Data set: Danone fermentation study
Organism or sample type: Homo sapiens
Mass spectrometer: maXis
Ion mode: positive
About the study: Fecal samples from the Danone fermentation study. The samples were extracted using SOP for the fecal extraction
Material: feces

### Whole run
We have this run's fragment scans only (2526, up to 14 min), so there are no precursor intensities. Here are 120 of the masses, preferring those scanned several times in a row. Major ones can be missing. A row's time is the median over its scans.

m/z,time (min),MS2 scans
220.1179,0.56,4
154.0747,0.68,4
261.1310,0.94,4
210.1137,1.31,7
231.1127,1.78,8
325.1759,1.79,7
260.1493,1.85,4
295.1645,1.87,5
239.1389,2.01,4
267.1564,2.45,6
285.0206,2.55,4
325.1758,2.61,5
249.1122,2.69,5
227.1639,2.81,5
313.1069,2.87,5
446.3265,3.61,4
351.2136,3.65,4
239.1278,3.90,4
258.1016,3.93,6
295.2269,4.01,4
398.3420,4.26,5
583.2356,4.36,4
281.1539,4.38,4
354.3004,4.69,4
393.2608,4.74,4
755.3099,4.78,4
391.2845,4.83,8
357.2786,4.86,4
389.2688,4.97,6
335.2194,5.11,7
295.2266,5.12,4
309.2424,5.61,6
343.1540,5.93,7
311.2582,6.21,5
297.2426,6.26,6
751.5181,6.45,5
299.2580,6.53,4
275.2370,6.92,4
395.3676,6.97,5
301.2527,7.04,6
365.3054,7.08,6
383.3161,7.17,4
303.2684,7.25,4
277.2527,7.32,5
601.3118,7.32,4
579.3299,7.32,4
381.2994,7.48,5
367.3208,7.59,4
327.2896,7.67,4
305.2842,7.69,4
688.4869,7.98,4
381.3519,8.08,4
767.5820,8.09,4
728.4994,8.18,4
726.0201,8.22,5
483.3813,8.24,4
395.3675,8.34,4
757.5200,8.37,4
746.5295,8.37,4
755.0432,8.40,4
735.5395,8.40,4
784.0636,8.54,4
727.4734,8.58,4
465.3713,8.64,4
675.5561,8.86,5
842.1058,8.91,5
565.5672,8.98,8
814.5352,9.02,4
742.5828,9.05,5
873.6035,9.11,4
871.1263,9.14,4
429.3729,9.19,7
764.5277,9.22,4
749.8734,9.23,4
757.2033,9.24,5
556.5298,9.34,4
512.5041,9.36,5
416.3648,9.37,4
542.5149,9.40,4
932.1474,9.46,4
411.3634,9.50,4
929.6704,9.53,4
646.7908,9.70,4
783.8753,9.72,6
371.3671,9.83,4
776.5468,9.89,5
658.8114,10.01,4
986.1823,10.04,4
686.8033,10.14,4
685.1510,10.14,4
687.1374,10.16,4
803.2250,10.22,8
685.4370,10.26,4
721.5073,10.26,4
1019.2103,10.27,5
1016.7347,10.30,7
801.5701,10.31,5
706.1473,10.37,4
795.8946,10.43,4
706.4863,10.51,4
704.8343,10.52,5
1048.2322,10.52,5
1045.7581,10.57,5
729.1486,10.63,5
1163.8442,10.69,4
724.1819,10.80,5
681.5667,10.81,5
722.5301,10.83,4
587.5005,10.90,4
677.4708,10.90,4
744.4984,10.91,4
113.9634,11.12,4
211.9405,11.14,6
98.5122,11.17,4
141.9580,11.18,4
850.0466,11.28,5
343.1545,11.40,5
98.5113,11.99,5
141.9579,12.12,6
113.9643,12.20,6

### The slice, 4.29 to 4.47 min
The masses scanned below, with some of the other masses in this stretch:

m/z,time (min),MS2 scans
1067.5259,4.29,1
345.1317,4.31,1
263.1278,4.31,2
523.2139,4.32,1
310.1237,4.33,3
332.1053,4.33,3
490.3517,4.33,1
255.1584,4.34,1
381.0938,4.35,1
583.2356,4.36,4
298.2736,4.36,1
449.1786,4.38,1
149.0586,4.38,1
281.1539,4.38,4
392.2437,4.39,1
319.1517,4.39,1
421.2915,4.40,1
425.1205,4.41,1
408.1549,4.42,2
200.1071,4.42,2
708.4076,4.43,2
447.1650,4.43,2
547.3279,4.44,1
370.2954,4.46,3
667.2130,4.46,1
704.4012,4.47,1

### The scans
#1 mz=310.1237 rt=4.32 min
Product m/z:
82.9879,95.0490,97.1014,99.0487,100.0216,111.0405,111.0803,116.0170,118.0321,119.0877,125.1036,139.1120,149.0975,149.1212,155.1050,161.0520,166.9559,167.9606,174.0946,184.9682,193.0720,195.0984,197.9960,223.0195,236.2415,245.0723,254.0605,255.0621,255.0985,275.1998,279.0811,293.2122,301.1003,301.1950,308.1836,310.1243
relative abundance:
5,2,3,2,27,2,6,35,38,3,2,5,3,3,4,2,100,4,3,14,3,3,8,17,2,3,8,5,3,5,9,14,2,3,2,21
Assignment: Likely formula C12H24NO4PS ([M+H]+, ion C12H25NO4PS+). Confidence 0.81.
Assigned peaks:
100.0216 C4H6NS+
111.0803 C7H11O+
116.0170 C4H6NOS+
118.0321 C4H8NOS+
139.1120 C9H15O+
166.9559 C3H4O4PS+
223.0195 C7H12O4PS+ (loss of C5H13N)
254.0605 C8H17NO4PS+ (loss of C4H8)
279.0811 C11H20O4PS+ (loss of CH5N)
310.1243 precursor

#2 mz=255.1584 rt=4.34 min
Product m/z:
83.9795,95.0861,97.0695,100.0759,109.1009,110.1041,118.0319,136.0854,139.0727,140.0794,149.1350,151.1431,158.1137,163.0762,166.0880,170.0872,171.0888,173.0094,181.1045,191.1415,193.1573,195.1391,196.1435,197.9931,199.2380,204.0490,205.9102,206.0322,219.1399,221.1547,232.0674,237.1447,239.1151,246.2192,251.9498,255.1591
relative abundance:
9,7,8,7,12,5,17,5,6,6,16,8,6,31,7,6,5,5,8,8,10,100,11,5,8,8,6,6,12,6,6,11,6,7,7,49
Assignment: Tentative composition C14H23O4+.

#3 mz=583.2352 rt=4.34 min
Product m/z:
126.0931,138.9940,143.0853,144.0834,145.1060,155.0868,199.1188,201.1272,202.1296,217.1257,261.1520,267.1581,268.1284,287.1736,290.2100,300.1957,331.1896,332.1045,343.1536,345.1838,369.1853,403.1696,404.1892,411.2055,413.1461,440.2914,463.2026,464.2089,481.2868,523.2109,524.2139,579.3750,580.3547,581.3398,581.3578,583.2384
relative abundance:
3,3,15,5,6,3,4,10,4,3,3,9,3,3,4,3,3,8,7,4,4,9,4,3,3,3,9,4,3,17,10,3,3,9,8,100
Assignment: Tentative composition C26H40NaO13+. This scan alone may not settle the call.

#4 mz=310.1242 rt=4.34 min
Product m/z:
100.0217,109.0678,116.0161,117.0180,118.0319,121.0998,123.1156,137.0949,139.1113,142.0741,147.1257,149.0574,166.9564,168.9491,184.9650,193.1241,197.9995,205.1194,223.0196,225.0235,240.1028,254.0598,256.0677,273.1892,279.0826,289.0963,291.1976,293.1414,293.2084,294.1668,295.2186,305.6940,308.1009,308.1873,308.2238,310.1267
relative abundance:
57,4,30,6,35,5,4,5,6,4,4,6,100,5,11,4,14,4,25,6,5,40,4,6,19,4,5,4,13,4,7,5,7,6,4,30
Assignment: Likely formula C12H24NO4PS ([M+H]+, ion C12H25NO4PS+). Confidence 0.80.
Assigned peaks:
100.0217 C4H6NS+
116.0161 C4H6NOS+
118.0319 C4H8NOS+
137.0949 C9H13O+
139.1113 C9H15O+
166.9564 C3H4O4PS+
223.0196 C7H12O4PS+ (loss of C5H13N)
254.0598 C8H17NO4PS+ (loss of C4H8)
279.0826 C11H20O4PS+ (loss of CH5N)
310.1267 precursor

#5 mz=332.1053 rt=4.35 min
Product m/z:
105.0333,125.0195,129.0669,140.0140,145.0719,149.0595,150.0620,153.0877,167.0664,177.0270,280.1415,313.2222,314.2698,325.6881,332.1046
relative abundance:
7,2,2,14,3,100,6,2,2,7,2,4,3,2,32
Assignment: Elutes with scan 1, and the two masses fit one molecule, C12H24NO4PS, as [M+H]+ there and [M+Na]+ here. Going by this scan only: Tentative composition C18H19ClNO3+. This scan alone may not settle the call. Confidence 0.77.
Assigned peaks:
105.0333 C7H5O+
149.0595 C9H9O2+
332.1046 precursor

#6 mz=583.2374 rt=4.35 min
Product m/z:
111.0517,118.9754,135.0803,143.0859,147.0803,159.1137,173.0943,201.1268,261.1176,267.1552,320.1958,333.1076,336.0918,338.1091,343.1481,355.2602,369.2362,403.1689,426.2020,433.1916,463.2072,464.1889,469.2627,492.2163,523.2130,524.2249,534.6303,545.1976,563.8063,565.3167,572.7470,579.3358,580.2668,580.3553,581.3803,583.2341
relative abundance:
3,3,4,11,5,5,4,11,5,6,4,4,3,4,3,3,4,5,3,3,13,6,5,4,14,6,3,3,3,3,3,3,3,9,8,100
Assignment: Tentative composition C26H40NaO13+. This scan alone may not settle the call.

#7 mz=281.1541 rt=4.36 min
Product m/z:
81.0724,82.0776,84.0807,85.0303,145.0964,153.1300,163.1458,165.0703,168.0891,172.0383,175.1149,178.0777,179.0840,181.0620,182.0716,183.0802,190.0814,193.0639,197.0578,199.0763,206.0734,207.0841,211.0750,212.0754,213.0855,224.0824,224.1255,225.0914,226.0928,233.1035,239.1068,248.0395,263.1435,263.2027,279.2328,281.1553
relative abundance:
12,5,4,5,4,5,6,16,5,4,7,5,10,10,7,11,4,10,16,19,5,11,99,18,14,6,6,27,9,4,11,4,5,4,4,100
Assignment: Ranked ion formulas (unconfirmed): C19H21O2+ 0.94. Top candidate: [M+H]+ of C19H20O2. If C19H21O2+: assigned product ions: 263.1435 C19H19O+, 239.1068 C16H15O2+, 225.0914 C15H13O2+, 211.0750 C14H11O2+, 193.0639 C14H9O+, 183.0802 C13H11O+, 165.0703 C13H9+. Neutral losses: C3H6 to 239.1068, C4H8 to 225.0914.

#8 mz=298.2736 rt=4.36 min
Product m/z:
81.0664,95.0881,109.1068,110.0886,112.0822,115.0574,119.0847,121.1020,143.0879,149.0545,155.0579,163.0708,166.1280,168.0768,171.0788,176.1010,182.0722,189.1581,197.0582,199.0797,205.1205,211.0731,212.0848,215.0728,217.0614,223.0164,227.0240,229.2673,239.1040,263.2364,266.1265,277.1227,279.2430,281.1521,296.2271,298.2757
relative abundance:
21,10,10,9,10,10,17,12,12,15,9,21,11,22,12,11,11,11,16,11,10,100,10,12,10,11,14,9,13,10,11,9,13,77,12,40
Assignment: Tentative composition C18H36NO2+. Much of the strong signal is not assigned to this ion.

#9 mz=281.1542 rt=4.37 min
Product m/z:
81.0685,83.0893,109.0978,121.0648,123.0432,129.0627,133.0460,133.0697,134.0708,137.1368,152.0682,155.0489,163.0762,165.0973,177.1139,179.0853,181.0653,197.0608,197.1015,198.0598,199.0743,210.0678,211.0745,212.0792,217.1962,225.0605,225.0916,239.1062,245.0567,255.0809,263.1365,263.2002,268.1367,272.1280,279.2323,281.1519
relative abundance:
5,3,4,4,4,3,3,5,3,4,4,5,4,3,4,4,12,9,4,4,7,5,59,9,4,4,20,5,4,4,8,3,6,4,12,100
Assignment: Composition C19H21O2+; not identified further. Confidence 0.91.
Assigned peaks:
121.0648 C8H9O+
123.0432 C7H7O2+
155.0489 C11H7O+
179.0853 C14H11+
181.0653 C13H9O+
199.0743 C13H11O2+ (loss of C6H10)
211.0745 C14H11O2+ (loss of C5H10)
225.0916 C15H13O2+ (loss of C4H8)
239.1062 C16H15O2+ (loss of C3H6)
281.1519 precursor
Ranked candidates for C19H20O2 [M+H]+:
4-O-Methylhonokiol, C=CCc1ccc(O)c(-c2ccc(OC)c(CC=C)c2)c1 47%
4-(4-methoxy-3-prop-2-enylphenyl)-2-prop-2-enylphenol, C=CCc1cc(-c2ccc(OC)c(CC=C)c2)ccc1O 7%
[1,1'-Biphenyl]-4-ol, 2'-methoxy-3,5'-di-2-propenyl-, C=CCc1ccc(OC)c(-c2ccc(O)c(CC=C)c2)c1 5%
2-(2-methoxy-5-prop-2-enylphenyl)-4-prop-2-enylphenol, C=CCc1ccc(O)c(-c2cc(CC=C)ccc2OC)c1 5%
not listed 36%

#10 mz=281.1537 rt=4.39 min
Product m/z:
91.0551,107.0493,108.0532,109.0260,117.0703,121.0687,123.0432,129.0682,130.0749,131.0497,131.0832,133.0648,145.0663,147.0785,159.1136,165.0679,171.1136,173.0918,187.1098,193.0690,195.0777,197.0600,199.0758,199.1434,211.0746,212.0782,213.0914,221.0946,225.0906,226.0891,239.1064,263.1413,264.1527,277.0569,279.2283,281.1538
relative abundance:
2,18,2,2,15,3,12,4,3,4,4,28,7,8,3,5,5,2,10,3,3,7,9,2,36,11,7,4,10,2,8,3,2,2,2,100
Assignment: Tentative composition C19H21O2+. Confidence 0.85.
Assigned peaks:
91.0551 C7H7+
107.0493 C7H7O+
117.0703 C9H9+
123.0432 C7H7O2+
131.0497 C9H7O+
133.0648 C9H9O+
197.0600 C13H9O2+ (loss of C6H12)
199.0758 C13H11O2+ (loss of C6H10)
211.0746 C14H11O2+ (loss of C5H10)
213.0914 C14H13O2+ (loss of C5H8)
221.0946 C16H13O+ (loss of C3H8O)
225.0906 C15H13O2+ (loss of C4H8)
239.1064 C16H15O2+ (loss of C3H6)
263.1413 C19H19O+ (loss of H2O)
281.1538 precursor

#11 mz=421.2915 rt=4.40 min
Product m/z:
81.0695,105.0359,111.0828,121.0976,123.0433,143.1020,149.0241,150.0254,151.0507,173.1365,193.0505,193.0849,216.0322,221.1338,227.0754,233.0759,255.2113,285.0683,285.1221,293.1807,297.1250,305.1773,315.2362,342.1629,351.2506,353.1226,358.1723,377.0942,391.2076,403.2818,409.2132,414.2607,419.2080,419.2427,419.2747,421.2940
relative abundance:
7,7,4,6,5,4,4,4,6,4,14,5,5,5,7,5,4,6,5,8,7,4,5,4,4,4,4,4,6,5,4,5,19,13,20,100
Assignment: Neutral losses: H2O to 403.2818. Fragments with one fitting formula: 81.0695 C6H9+.

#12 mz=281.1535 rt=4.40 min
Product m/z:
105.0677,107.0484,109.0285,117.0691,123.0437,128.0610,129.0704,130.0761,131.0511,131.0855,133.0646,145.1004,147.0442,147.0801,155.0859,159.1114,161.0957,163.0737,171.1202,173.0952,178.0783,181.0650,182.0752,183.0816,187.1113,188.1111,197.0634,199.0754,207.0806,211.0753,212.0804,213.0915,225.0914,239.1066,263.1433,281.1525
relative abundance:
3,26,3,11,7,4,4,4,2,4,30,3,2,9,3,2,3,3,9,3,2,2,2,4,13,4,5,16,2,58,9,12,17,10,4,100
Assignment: Composition C19H21O2+; not identified further. Confidence 1.00.
Assigned peaks:
107.0484 C7H7O+
109.0285 C6H5O2+
117.0691 C9H9+
123.0437 C7H7O2+
129.0704 C10H9+
131.0855 C10H11+
133.0646 C9H9O+
145.1004 C11H13+
147.0801 C10H11O+
155.0859 C12H11+
161.0957 C11H13O+
173.0952 C12H13O+
187.1113 C13H15O+ (loss of C6H6O)
199.0754 C13H11O2+ (loss of C6H10)
207.0806 C15H11O+ (loss of C4H10O)
211.0753 C14H11O2+ (loss of C5H10)
213.0915 C14H13O2+ (loss of C5H8)
225.0914 C15H13O2+ (loss of C4H8)
239.1066 C16H15O2+ (loss of C3H6)
263.1433 C19H19O+ (loss of H2O)
281.1525 precursor

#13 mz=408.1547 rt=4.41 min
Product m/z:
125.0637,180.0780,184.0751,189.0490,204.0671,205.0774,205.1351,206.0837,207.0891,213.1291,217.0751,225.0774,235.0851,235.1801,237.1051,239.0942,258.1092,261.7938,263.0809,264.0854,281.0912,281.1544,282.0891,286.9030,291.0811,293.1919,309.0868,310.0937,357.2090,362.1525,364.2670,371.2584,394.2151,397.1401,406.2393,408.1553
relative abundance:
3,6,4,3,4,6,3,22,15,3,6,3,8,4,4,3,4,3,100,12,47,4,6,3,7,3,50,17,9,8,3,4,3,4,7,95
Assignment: Likely formula C22H21N3O5 ([M+H]+, ion C22H22N3O5+). Confidence 0.89.
Assigned peaks:
184.0751 C12H10NO+
206.0837 C14H10N2+•
207.0891 C11H13NO3+•
217.0751 C15H9N2+
235.0851 C15H11N2O+
263.0809 C16H11N2O2+
281.0912 C16H13N2O3+
309.0868 C17H13N2O4+ (loss of C5H9NO)
310.0937 C17H14N2O4+•
408.1553 precursor
Ranked candidates for C22H21N3O5 [M+H]+:
CC(C)C(NC(=O)c1cc2c([nH]c3ccccc32)c(-c2ccc(CO)o2)n1)C(=O)O (in silico) 23%
not listed 77%

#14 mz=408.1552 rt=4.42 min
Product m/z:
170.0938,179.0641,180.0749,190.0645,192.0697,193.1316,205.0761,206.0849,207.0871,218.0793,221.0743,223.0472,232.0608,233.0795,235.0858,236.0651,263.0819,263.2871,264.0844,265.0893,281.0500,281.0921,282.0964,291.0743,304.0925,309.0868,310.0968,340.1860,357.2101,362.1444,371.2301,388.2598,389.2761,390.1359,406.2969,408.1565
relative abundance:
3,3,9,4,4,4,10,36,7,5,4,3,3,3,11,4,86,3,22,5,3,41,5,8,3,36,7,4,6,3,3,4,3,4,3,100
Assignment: Likely formula C22H21N3O5 ([M+H]+, ion C22H22N3O5+). Confidence 0.82.
Assigned peaks:
190.0645 C14H8N+
205.0761 C14H9N2+
235.0858 C15H11N2O+
236.0651 C10H10N3O4+
263.0819 C16H11N2O2+
281.0921 C16H13N2O3+
309.0868 C17H13N2O4+ (loss of C5H9NO)
310.0968 C20H12N3O+
408.1565 precursor
Ranked candidates for C22H21N3O5 [M+H]+:
CC(C)C(NC(=O)c1cc2c([nH]c3ccccc32)c(-c2ccc(CO)o2)n1)C(=O)O (in silico) 21%
not listed 79%

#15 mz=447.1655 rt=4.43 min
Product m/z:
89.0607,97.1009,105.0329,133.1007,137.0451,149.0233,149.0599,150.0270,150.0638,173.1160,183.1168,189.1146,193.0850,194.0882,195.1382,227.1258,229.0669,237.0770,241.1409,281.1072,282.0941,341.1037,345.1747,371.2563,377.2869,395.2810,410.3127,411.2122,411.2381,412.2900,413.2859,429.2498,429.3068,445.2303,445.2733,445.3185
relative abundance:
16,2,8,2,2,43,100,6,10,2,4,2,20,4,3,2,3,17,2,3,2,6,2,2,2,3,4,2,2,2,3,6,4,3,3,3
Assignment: Tentative composition C23H27O9+. Confidence 0.86. Likely class: Benzene and substituted derivatives. This scan alone may not settle the call.
Assigned peaks:
105.0329 C7H5O+
149.0233 C8H5O3+
149.0599 C9H9O2+
193.0850 C11H13O3+
Ranked candidates for C23H26O9 [M+H]+:
O=C(OCCOCCOCCOCCOC(=O)c1ccccc1C(=O)O)c1ccccc1 (in silico) 10%
O=C(OCCOCCOC(=O)c1ccccc1C(=O)OCCOCCO)c1ccccc1 (in silico) 5%
not listed 85%

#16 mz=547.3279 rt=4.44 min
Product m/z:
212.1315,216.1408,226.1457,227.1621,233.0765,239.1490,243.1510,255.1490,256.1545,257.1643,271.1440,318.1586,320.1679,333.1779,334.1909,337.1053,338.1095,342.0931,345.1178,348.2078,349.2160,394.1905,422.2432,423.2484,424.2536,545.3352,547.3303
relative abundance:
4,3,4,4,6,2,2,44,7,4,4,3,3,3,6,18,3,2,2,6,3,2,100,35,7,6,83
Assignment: Likely formula C32H42N4O4 ([M+H]+, ion C32H43N4O4+). Confidence 0.77. Likely class: Tetrapyrroles and derivatives.
Assigned peaks:
255.1490 C16H19N2O+
257.1643 C16H21N2O+
271.1440 C16H19N2O2+
334.1909 C21H24N3O+
337.1053 C18H15N3O4+•
422.2432 C25H32N3O3+
547.3303 precursor

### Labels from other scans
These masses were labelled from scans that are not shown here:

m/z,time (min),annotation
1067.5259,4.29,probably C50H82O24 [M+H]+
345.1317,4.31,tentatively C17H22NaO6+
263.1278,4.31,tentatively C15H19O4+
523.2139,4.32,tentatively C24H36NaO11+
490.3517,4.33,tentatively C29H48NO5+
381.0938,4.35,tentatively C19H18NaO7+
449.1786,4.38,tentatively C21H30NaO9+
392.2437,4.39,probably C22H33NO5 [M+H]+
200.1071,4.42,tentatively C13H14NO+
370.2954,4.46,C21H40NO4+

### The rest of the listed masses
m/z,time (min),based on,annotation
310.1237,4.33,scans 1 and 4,probably C12H24NO4PS [M+H]+
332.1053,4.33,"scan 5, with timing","tentatively C18H19ClNO3+, though it may just be [M+Na]+ of the molecule that gives 310.1237 (C12H24NO4PS)"
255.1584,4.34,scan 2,tentatively C14H23O4+
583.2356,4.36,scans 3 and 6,tentatively C26H40NaO13+
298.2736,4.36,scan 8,tentatively C18H36NO2+ (the spectrum may be mixed)
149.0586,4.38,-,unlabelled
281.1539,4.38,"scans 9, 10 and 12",C19H21O2+
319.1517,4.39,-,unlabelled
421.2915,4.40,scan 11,unlabelled
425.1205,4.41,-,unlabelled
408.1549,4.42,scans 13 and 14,probably C22H21N3O5 [M+H]+
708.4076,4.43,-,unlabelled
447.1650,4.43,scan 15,tentatively C23H27O9+
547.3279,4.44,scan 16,probably C32H42N4O4 [M+H]+
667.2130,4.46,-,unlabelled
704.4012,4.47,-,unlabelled